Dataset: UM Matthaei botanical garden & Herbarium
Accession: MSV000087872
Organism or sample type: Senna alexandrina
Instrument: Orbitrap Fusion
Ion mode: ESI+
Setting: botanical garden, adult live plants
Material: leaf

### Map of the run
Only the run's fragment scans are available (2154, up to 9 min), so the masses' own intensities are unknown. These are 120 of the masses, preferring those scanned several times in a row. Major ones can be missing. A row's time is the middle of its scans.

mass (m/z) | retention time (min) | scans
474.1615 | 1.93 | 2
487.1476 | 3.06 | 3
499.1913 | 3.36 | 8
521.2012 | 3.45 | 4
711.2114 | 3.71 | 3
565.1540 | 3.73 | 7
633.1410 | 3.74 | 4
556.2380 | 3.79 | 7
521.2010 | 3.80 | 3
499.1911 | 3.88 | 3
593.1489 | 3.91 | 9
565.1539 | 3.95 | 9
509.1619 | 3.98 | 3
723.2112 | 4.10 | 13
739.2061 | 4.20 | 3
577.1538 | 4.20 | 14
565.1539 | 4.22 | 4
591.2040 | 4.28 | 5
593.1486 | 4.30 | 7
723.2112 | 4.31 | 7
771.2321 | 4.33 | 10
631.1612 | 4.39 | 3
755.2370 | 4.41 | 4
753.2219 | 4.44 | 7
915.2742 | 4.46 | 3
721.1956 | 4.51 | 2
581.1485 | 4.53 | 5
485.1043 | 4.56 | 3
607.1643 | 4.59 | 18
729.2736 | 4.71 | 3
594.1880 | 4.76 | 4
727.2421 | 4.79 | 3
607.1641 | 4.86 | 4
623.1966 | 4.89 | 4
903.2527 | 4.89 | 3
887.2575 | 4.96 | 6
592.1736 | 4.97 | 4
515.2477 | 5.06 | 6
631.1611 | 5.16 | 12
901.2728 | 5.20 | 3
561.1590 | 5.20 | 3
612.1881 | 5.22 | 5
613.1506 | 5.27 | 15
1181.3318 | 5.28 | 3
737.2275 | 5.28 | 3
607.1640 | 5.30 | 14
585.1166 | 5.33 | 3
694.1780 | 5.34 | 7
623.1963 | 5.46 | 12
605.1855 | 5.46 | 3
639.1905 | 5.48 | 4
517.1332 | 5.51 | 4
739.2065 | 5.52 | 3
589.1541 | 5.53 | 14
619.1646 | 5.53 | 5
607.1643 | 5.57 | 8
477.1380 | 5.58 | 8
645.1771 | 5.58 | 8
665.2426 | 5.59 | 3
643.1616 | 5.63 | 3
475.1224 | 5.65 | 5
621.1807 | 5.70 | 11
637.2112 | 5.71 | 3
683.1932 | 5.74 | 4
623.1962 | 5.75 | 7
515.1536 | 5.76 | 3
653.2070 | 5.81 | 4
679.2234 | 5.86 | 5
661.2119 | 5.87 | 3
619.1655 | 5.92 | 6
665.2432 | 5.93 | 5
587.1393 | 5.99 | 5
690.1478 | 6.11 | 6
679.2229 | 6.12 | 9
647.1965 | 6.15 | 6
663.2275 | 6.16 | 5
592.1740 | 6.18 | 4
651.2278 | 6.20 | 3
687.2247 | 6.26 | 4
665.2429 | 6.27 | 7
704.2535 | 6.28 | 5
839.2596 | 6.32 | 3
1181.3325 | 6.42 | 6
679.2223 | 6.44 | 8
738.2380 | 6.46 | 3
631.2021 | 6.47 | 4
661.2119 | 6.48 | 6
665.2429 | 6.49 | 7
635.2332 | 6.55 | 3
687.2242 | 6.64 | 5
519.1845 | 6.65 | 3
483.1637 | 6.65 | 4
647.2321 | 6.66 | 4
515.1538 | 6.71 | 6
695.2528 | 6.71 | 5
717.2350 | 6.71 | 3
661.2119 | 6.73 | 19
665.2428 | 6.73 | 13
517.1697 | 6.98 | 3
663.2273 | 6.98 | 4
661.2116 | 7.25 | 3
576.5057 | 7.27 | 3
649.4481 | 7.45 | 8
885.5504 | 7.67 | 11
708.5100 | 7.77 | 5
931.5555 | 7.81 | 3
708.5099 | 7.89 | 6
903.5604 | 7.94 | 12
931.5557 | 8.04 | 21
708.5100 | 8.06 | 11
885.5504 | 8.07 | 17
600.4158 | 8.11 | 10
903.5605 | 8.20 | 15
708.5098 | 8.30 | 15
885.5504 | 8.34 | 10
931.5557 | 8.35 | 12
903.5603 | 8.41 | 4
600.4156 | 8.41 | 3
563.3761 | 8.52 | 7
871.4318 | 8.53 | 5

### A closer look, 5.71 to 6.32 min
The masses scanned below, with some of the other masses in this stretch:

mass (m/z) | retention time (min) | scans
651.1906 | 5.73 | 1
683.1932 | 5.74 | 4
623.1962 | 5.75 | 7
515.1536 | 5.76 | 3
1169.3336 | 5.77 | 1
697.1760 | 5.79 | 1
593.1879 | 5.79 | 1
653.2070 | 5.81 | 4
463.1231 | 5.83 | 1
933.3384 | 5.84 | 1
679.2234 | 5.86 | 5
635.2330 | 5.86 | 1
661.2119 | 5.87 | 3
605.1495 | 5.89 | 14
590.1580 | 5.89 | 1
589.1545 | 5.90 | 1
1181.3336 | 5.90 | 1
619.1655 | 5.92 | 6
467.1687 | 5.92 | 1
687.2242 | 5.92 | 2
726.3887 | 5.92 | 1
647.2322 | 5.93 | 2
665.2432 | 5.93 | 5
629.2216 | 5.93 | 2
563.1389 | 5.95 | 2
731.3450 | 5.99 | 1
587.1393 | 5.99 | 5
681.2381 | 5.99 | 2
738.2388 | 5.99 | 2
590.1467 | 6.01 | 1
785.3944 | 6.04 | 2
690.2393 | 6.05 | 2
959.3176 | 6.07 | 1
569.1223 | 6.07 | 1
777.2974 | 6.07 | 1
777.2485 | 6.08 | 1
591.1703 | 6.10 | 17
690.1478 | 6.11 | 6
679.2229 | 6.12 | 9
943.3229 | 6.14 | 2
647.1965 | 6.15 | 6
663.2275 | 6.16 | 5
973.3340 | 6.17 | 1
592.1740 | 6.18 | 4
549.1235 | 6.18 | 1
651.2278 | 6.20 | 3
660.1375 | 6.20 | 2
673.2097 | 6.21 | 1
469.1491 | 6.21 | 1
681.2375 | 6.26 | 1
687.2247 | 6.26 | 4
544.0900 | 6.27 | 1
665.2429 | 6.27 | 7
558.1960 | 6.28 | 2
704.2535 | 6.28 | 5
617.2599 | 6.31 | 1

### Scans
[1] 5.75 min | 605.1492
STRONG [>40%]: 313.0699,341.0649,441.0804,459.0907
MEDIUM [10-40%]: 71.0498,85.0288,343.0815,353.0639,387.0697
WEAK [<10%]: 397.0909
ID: Ion C28H29O15+, likely [M+H]+ of C28H28O15; structure open. Estimated probability 0.86.
Peak assignments: 459.0907: C22H19O11+ | 441.0804: C22H17O10+ | 397.0909: C21H17O8+ | 387.0697: C19H15O9+ | 343.0815: C18H15O7+ | 341.0649: C18H13O7+ | 85.0288: C4H5O2+ | 71.0498: C4H7O+

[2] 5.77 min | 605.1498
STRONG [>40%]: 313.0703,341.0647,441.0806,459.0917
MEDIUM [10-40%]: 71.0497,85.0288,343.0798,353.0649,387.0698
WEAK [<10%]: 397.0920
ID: Ion C28H29O15+, likely [M+H]+ of C28H28O15; structure open. Estimated probability 0.86.
Peak assignments: 459.0917: C22H19O11+ | 441.0806: C22H17O10+ | 397.0920: C21H17O8+ | 387.0698: C19H15O9+ | 353.0649: C19H13O7+ | 343.0798: C18H15O7+ | 341.0647: C18H13O7+ | 85.0288: C4H5O2+ | 71.0497: C4H7O+

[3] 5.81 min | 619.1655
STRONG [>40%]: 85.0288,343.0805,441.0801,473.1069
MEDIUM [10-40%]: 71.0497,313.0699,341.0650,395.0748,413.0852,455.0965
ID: Ion C29H31O15+, likely [M+H]+ of C29H30O15; structure open. Estimated probability 0.97. Class: Naphthacenes.
Peak assignments: 473.1069: C23H21O11+ | 455.0965: C23H19O10+ | 441.0801: C22H17O10+ | 413.0852: C21H17O9+ | 395.0748: C21H15O8+ | 343.0805: C18H15O7+ | 341.0650: C18H13O7+ | 85.0288: C4H5O2+ | 71.0497: C4H7O+

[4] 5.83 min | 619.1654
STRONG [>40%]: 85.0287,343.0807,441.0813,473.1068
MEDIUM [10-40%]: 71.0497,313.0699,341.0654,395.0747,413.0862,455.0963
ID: Ion C29H31O15+, likely [M+H]+ of C29H30O15; structure open. Estimated probability 0.97.
Peak assignments: 473.1068: C23H21O11+ | 455.0963: C23H19O10+ | 441.0813: C22H17O10+ | 413.0862: C21H17O9+ | 395.0747: C21H15O8+ | 343.0807: C18H15O7+ | 341.0654: C18H13O7+ | 85.0287: C4H5O2+ | 71.0497: C4H7O+

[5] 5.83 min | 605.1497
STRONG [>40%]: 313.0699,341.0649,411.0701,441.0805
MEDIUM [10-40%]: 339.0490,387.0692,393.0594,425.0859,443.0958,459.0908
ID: Ion C28H29O15+, likely [M+H]+ of C28H28O15; structure open. Estimated probability 0.81.
Peak assignments: 459.0908: C22H19O11+ | 443.0958: C22H19O10+ | 441.0805: C22H17O10+ | 425.0859: C22H17O9+ | 411.0701: C21H15O9+ | 393.0594: C21H13O8+ | 341.0649: C18H13O7+ | 339.0490: C18H11O7+

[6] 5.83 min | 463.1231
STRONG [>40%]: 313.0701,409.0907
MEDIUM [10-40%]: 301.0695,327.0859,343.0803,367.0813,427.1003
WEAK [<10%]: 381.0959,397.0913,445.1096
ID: Composition C22H23O11+; not identified further. Estimated probability 1.00.
Peak assignments: 409.0907: C22H17O8+ loss of 3 H2O | 397.0913: C21H17O8+ | 381.0959: C21H17O7+ | 367.0813: C20H15O7+ | 343.0803: C18H15O7+ | 327.0859: C18H15O6+ | 301.0695: C16H13O6+

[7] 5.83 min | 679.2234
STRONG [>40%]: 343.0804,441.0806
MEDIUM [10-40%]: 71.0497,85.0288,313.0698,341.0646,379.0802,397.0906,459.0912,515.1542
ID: Ion C32H39O16+, likely [M+H]+ of C32H38O16; structure open. Estimated probability 0.76.
Peak assignments: 515.1542: C26H27O11+ | 459.0912: C22H19O11+ | 441.0806: C22H17O10+ | 397.0906: C21H17O8+ | 379.0802: C21H15O7+ | 343.0804: C18H15O7+ | 341.0646: C18H13O7+ | 85.0288: C4H5O2+ | 71.0497: C4H7O+

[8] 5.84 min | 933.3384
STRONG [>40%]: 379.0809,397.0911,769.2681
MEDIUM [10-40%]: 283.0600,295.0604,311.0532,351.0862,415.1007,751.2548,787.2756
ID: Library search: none. No confident formula.

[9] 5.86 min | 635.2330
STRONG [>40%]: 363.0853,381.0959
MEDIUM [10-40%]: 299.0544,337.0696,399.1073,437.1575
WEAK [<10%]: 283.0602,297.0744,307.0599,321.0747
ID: Ion C31H39O14+, likely [M+H]+ of C31H38O14; structure open. Estimated probability 0.90.
Peak assignments: 399.1073: C21H19O8+ | 381.0959: C21H17O7+ | 337.0696: C19H13O6+ | 321.0747: C19H13O5+ | 299.0544: C16H11O6+ | 283.0602: C16H11O5+

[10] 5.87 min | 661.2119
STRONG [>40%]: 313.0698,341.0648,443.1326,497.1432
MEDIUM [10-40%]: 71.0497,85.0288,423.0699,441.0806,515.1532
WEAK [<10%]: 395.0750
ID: Elutes with scan 7, and the two masses fit one molecule, C32H38O16, as [M+H]+ there and [M+H-H2O]+ here. The ion is then C32H37O15+.
Peak assignments: 515.1532: C26H27O11+ | 497.1432: C26H25O10+ | 443.1326: C23H23O9+ | 441.0806: C22H17O10+ | 423.0699: C22H15O9+ | 395.0750: C21H15O8+ | 341.0648: C18H13O7+ | 85.0288: C4H5O2+ | 71.0497: C4H7O+

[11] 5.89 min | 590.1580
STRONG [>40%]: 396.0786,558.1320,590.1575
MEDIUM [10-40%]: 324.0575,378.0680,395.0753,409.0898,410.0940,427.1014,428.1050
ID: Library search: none. No confident formula. Mass differences fit CH4O to 558.1320, C6H10O5 to 428.1050, C6H12O6 to 410.0940.

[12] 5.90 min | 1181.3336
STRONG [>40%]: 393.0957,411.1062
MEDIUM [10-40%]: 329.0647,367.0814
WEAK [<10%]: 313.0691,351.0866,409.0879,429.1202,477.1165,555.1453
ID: Composition C56H61O28+; not identified further. Estimated probability 0.97.
Peak assignments: 477.1165: C26H21O9+ | 429.1202: C22H21O9+ | 411.1062: C22H19O8+ | 393.0957: C22H17O7+ | 367.0814: C20H15O7+ | 351.0866: C20H15O6+ | 329.0647: C17H13O7+

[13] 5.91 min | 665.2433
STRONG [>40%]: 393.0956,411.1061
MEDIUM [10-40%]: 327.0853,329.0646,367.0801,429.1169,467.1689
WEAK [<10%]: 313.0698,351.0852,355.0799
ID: Ion C32H41O15+, likely [M+H]+ of C32H40O15; structure open. Estimated probability 0.93.
Peak assignments: 467.1689: C26H27O8+ | 429.1169: C22H21O9+ | 411.1061: C22H19O8+ | 367.0801: C20H15O7+ | 351.0852: C20H15O6+ | 329.0646: C17H13O7+ | 327.0853: C18H15O6+

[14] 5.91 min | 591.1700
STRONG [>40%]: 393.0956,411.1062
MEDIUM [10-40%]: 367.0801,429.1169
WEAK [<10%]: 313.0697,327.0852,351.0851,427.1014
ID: Composition C28H31O14+; not identified further. Estimated probability 1.00. Class: Flavonoids.
Peak assignments: 429.1169: C22H21O9+ | 411.1062: C22H19O8+ | 393.0956: C22H17O7+ | 367.0801: C20H15O7+ | 327.0852: C18H15O6+

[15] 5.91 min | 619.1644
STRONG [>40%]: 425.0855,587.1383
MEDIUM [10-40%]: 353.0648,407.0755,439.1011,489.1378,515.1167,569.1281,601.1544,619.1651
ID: Composition C29H31O15+; not identified further. Estimated probability 0.94.
Peak assignments: 619.1651: precursor | 601.1544: C29H29O14+ loss of H2O | 587.1383: C28H27O14+ loss of CH4O | 569.1281: C28H25O13+ | 515.1167: C25H23O12+ | 489.1378: C24H25O11+ | 439.1011: C23H19O9+ | 425.0855: C22H17O9+ | 407.0755: C22H15O8+ | 353.0648: C19H13O7+

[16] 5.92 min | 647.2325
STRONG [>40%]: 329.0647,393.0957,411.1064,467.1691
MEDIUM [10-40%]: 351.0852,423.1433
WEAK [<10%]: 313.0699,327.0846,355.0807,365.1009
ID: Appears at about the same time as scan 13, and together they fit one molecule, C32H40O15, as [M+H]+ there and [M+H-H2O]+ here. The ion is then C32H39O14+.
Peak assignments: 467.1691: C26H27O8+ | 423.1433: C24H23O7+ | 411.1064: C22H19O8+ | 393.0957: C22H17O7+ | 365.1009: C21H17O6+ | 355.0807: C19H15O7+ | 351.0852: C20H15O6+ | 329.0647: C17H13O7+

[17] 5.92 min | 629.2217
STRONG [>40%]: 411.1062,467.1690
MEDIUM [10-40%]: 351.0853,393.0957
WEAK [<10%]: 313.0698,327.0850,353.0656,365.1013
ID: Elutes with scan 13, and the two masses fit one molecule, C32H40O15, as [M+H]+ there and [M+H-2H2O]+ here. That would make the ion C32H37O13+.
Peak assignments: 467.1690: C26H27O8+ | 411.1062: C22H19O8+ | 393.0957: C22H17O7+ | 365.1013: C21H17O6+ | 351.0853: C20H15O6+ | 327.0850: C18H15O6+

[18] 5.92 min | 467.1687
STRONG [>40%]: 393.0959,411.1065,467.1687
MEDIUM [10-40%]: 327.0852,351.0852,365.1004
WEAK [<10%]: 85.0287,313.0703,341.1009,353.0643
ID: Best ion formula, uncertain: C26H27O8+. Estimated probability 0.54.
Peak assignments: 467.1687: precursor | 411.1065: C22H19O8+ loss of C4H8 | 393.0959: C22H17O7+ loss of C4H10O | 353.0643: C19H13O7+ | 351.0852: C20H15O6+ | 341.1009: C19H17O6+ | 327.0852: C18H15O6+

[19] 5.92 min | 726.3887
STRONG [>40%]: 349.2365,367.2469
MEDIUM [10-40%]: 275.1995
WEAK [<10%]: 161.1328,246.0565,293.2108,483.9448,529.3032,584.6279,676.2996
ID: Best ion formula, uncertain: C33H60NO16+. Estimated probability 0.68.
Peak assignments: 529.3032: C27H45O10+ | 367.2469: C21H35O5+ | 349.2365: C21H33O4+ | 293.2108: C18H29O3+ | 275.1995: C18H27O2+ | 161.1328: C12H17+

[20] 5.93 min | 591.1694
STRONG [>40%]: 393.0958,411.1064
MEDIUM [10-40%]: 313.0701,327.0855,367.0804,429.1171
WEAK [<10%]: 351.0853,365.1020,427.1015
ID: Composition C28H31O14+; not identified further. Estimated probability 1.00.
Peak assignments: 429.1171: C22H21O9+ | 427.1015: C22H19O9+ | 411.1064: C22H19O8+ | 393.0958: C22H17O7+ | 367.0804: C20H15O7+ | 351.0853: C20H15O6+ | 327.0855: C18H15O6+

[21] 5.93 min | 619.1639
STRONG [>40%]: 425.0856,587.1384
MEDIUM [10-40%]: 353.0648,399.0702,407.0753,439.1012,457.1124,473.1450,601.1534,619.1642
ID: Composition C29H31O15+; not identified further. Estimated probability 0.94.
Peak assignments: 619.1642: precursor | 601.1534: C29H29O14+ loss of H2O | 587.1384: C28H27O14+ loss of CH4O | 473.1450: C24H25O10+ | 457.1124: C23H21O10+ | 439.1012: C23H19O9+ | 425.0856: C22H17O9+ | 407.0753: C22H15O8+ | 399.0702: C20H15O9+ | 353.0648: C19H13O7+

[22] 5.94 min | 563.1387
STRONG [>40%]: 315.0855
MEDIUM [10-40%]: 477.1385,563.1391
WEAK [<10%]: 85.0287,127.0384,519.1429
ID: Ion C26H27O14+, likely [M+H]+ of C26H26O14; structure open. Estimated probability 0.95.
Peak assignments: 563.1391: precursor | 477.1385: C23H25O11+ loss of C3H2O3 | 315.0855: C17H15O6+

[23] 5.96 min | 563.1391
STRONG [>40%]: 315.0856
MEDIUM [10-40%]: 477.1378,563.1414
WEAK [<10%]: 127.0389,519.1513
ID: Ion C26H27O14+, likely [M+H]+ of C26H26O14; structure open. Estimated probability 0.95.
Peak assignments: 563.1414: precursor | 519.1513: C25H27O12+ loss of CO2 | 477.1378: C23H25O11+ loss of C3H2O3 | 315.0856: C17H15O6+ | 127.0389: C6H7O3+

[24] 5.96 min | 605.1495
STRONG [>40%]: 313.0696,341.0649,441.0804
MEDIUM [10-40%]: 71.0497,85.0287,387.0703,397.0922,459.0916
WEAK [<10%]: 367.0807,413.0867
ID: Ion C28H29O15+, likely [M+H]+ of C28H28O15; structure open. Estimated probability 0.86. Class: Flavonoids.
Peak assignments: 459.0916: C22H19O11+ | 441.0804: C22H17O10+ | 413.0867: C21H17O9+ | 397.0922: C21H17O8+ | 387.0703: C19H15O9+ | 367.0807: C20H15O7+ | 341.0649: C18H13O7+ | 85.0287: C4H5O2+ | 71.0497: C4H7O+

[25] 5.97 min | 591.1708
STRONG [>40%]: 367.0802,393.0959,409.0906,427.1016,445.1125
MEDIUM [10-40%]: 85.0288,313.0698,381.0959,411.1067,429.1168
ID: Ion C28H31O14+, likely [M+H]+ of C28H30O14; structure open. Estimated probability 0.85.
Peak assignments: 445.1125: C22H21O10+ | 429.1168: C22H21O9+ | 427.1016: C22H19O9+ | 411.1067: C22H19O8+ | 409.0906: C22H17O8+ | 393.0959: C22H17O7+ | 381.0959: C21H17O7+ | 367.0802: C20H15O7+ | 85.0288: C4H5O2+

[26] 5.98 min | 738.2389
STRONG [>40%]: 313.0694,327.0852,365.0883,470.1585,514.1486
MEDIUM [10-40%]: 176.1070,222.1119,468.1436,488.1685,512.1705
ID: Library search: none. Ranked ion formulas (unconfirmed): C37H40NO15+ 0.48.

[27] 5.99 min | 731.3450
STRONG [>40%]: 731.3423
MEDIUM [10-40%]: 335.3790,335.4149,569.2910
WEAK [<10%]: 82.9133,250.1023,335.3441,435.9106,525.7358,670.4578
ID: Best ion formula, uncertain: C33H56NaO16+. This ion alone may not settle the call.

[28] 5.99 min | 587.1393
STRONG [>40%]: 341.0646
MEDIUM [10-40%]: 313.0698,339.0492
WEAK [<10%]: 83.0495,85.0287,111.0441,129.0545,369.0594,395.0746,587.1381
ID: Best ion formula, uncertain: C28H27O14+. Estimated probability 0.51.
Peak assignments: 587.1381: precursor | 369.0594: C19H13O8+ | 341.0646: C18H13O7+ | 339.0492: C18H11O7+ | 111.0441: C6H7O2+ | 85.0287: C4H5O2+ | 83.0495: C5H7O+

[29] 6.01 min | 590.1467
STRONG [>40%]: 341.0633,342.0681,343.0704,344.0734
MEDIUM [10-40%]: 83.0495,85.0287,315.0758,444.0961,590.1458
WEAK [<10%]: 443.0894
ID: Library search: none. Ranked ion formulas (unconfirmed): C22H28N3O16+ 0.45. By mass alone: 85.0287 C4H5O2+, 83.0495 C5H7O+.

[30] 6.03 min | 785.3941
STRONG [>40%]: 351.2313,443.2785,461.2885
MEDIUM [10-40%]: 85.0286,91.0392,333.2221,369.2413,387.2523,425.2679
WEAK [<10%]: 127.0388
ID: Best ion formula, uncertain: C39H61O16+. Estimated probability 0.82.
Peak assignments: 461.2885: C27H41O6+ | 443.2785: C27H39O5+ | 425.2679: C27H37O4+ | 387.2523: C24H35O4+ | 369.2413: C24H33O3+ | 351.2313: C24H31O2+ | 333.2221: C24H29O+ | 127.0388: C6H7O3+ | 91.0392: C3H7O3+ | 85.0286: C4H5O2+

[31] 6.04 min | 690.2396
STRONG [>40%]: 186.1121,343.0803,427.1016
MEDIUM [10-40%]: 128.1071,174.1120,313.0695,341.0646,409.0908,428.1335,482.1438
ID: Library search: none. Ranked ion formulas (unconfirmed): C33H40NO15+ 0.69. If C33H40NO15+: assigned product ions: 482.1438 C25H24NO9+, 428.1335 C22H22NO8+, 427.1016 C22H19O9+, 409.0908 C22H17O8+, 343.0803 C18H15O7+, 341.0646 C18H13O7+, 186.1121 C9H16NO3+, 174.1120 C8H16NO3+.

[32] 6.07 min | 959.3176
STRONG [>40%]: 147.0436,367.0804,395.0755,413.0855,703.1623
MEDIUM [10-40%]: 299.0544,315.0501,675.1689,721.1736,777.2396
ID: Best ion formula, uncertain: C45H52N4NaO18+. This ion alone may not settle the call. Estimated probability 0.50.
Peak assignments: 147.0436: C9H7O2+

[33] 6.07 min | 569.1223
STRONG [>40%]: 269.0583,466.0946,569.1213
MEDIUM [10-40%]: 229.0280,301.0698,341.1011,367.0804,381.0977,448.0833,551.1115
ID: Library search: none. Ranked ion formulas (unconfirmed): C27H25N2O10S+ 0.08. Mass differences fit H2O to 551.1115.

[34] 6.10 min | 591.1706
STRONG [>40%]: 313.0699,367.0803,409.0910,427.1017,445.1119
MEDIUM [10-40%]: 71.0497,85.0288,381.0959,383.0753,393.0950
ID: Ion C28H31O14+, likely [M+H]+ of C28H30O14; structure open. Estimated probability 0.85. Class: Flavonoids.
Peak assignments: 445.1119: C22H21O10+ | 427.1017: C22H19O9+ | 409.0910: C22H17O8+ | 383.0753: C20H15O8+ | 381.0959: C21H17O7+ | 367.0803: C20H15O7+ | 85.0288: C4H5O2+ | 71.0497: C4H7O+

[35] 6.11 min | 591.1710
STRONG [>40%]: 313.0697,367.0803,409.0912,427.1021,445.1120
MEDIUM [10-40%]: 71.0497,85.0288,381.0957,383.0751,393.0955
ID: Ion C28H31O14+, likely [M+H]+ of C28H30O14; structure open. Estimated probability 0.85.
Peak assignments: 445.1120: C22H21O10+ | 427.1021: C22H19O9+ | 409.0912: C22H17O8+ | 393.0955: C22H17O7+ | 383.0751: C20H15O8+ | 381.0957: C21H17O7+ | 367.0803: C20H15O7+ | 85.0288: C4H5O2+ | 71.0497: C4H7O+

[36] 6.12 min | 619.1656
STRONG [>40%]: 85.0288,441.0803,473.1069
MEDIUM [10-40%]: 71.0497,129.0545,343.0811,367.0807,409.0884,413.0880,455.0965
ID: Ion C29H31O15+, likely [M+H]+ of C29H30O15; structure open. Estimated probability 0.97. Class: Naphthacenes.
Peak assignments: 473.1069: C23H21O11+ | 455.0965: C23H19O10+ | 441.0803: C22H17O10+ | 413.0880: C21H17O9+ | 367.0807: C20H15O7+ | 343.0811: C18H15O7+ | 129.0545: C6H9O3+ | 85.0288: C4H5O2+ | 71.0497: C4H7O+

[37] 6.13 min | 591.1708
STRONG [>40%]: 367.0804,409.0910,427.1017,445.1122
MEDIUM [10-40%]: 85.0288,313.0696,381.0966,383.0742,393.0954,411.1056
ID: Ion C28H31O14+, likely [M+H]+ of C28H30O14; structure open. Estimated probability 0.85.
Peak assignments: 445.1122: C22H21O10+ | 427.1017: C22H19O9+ | 409.0910: C22H17O8+ | 393.0954: C22H17O7+ | 381.0966: C21H17O7+ | 367.0804: C20H15O7+ | 85.0288: C4H5O2+

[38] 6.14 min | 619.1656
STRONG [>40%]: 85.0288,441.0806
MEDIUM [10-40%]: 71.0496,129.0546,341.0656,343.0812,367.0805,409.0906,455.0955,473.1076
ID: Ion C29H31O15+, likely [M+H]+ of C29H30O15; structure open. Estimated probability 0.97.
Peak assignments: 473.1076: C23H21O11+ | 455.0955: C23H19O10+ | 441.0806: C22H17O10+ | 409.0906: C22H17O8+ | 367.0805: C20H15O7+ | 343.0812: C18H15O7+ | 341.0656: C18H13O7+ | 129.0546: C6H9O3+ | 85.0288: C4H5O2+ | 71.0496: C4H7O+

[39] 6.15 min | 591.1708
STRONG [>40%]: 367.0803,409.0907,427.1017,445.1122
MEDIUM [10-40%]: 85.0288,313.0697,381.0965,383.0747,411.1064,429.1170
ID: Ion C28H31O14+, likely [M+H]+ of C28H30O14; structure open. Estimated probability 0.85.
Peak assignments: 445.1122: C22H21O10+ | 429.1170: C22H21O9+ | 427.1017: C22H19O9+ | 411.1064: C22H19O8+ | 409.0907: C22H17O8+ | 383.0747: C20H15O8+ | 381.0965: C21H17O7+ | 367.0803: C20H15O7+ | 85.0288: C4H5O2+

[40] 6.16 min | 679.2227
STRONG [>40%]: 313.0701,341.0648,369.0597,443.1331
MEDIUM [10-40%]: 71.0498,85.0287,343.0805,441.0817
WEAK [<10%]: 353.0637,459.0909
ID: Ion C32H39O16+, likely [M+H]+ of C32H38O16; structure open. Estimated probability 0.71.
Peak assignments: 459.0909: C22H19O11+ | 443.1331: C23H23O9+ | 441.0817: C22H17O10+ | 369.0597: C19H13O8+ | 343.0805: C18H15O7+ | 341.0648: C18H13O7+ | 85.0287: C4H5O2+ | 71.0498: C4H7O+

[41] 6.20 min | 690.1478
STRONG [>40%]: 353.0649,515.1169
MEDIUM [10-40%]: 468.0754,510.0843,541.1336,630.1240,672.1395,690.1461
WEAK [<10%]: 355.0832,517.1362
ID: Level 4: C39H18F3N7O3 | [M+H]+.
Peak assignments: 690.1461: precursor | 672.1395: C39H17F3N7O2+ loss of H2O | 355.0832: C20H11N4O3+

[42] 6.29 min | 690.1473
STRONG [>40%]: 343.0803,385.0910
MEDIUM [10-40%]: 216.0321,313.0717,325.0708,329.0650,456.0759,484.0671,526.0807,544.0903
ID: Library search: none. No confident formula. Mass differences fit C6H10O4 to 544.0903.

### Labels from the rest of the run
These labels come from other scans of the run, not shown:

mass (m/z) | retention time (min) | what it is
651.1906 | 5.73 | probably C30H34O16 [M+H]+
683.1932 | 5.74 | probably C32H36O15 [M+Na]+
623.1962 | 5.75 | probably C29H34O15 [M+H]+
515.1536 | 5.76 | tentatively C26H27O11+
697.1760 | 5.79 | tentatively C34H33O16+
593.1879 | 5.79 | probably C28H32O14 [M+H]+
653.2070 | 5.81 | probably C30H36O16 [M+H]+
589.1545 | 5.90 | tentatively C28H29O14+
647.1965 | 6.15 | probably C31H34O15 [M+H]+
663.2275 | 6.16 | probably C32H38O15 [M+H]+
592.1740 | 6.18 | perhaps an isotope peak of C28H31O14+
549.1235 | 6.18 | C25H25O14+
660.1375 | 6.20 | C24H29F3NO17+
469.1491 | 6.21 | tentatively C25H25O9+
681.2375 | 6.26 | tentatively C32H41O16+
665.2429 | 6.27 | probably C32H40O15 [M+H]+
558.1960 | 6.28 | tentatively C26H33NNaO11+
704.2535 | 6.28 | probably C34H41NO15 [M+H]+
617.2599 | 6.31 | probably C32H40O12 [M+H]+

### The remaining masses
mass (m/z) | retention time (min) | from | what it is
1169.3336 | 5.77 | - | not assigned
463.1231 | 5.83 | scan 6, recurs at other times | C22H23O11+ (perhaps background, or a peak's tail)
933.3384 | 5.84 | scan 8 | not assigned
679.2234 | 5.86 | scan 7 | probably C32H38O16 [M+H]+
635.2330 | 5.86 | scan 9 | probably C31H38O14 [M+H]+
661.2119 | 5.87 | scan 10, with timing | probably [M+H-H2O]+ of the molecule that gives 679.2234 (C32H38O16)
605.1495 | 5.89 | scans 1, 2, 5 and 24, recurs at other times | probably C28H28O15 [M+H]+ (perhaps background, or a peak's tail)
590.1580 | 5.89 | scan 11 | not assigned
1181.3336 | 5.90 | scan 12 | C56H61O28+
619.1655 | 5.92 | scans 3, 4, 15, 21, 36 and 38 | probably C29H30O15 [M+H]+
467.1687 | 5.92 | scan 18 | tentatively C26H27O8+
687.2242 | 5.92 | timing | probably [M+Na]+ of the molecule that gives 665.2432 (C32H40O15)
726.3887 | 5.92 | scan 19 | tentatively C33H60NO16+
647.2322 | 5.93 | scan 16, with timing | probably [M+H-H2O]+ of the molecule that gives 665.2432 (C32H40O15)
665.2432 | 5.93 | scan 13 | probably C32H40O15 [M+H]+
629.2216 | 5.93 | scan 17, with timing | probably [M+H-2H2O]+ of the molecule that gives 665.2432 (C32H40O15)
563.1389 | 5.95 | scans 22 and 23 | probably C26H26O14 [M+H]+
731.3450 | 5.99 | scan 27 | tentatively C33H56NaO16+
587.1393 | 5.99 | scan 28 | tentatively C28H27O14+
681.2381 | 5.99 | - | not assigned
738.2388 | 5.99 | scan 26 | not assigned
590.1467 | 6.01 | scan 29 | not assigned
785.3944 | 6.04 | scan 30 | tentatively C39H61O16+
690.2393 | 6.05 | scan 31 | not assigned
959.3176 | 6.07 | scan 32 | tentatively C45H52N4NaO18+
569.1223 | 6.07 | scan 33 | not assigned
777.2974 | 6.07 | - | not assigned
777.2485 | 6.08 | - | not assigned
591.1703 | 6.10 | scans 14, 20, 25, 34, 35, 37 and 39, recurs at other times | probably C28H30O14 [M+H]+ (perhaps background, or a peak's tail)
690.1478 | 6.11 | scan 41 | probably C39H18F3N7O3 [M+H]+
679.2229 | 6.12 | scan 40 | probably C32H38O16 [M+H]+
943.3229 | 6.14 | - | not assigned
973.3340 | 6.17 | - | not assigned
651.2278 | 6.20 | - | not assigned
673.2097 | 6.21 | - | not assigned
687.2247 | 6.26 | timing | probably [M+Na]+ of the molecule that gives 665.2429 (C32H40O15)
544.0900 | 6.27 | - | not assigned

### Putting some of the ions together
- At 5.86 min, 2 masses probably come from one molecule, C32H38O16: 679.2234 [M+H]+ and 661.2119 [M+H-H2O]+.
- At 5.93 min, 4 masses probably come from one molecule, C32H40O15: 665.2432 [M+H]+, 687.2242 [M+Na]+, 647.2322 [M+H-H2O]+ and 629.2216 [M+H-2H2O]+.
- At 6.27 min, 2 masses probably come from one molecule, C32H40O15: 665.2429 [M+H]+ and 687.2247 [M+Na]+.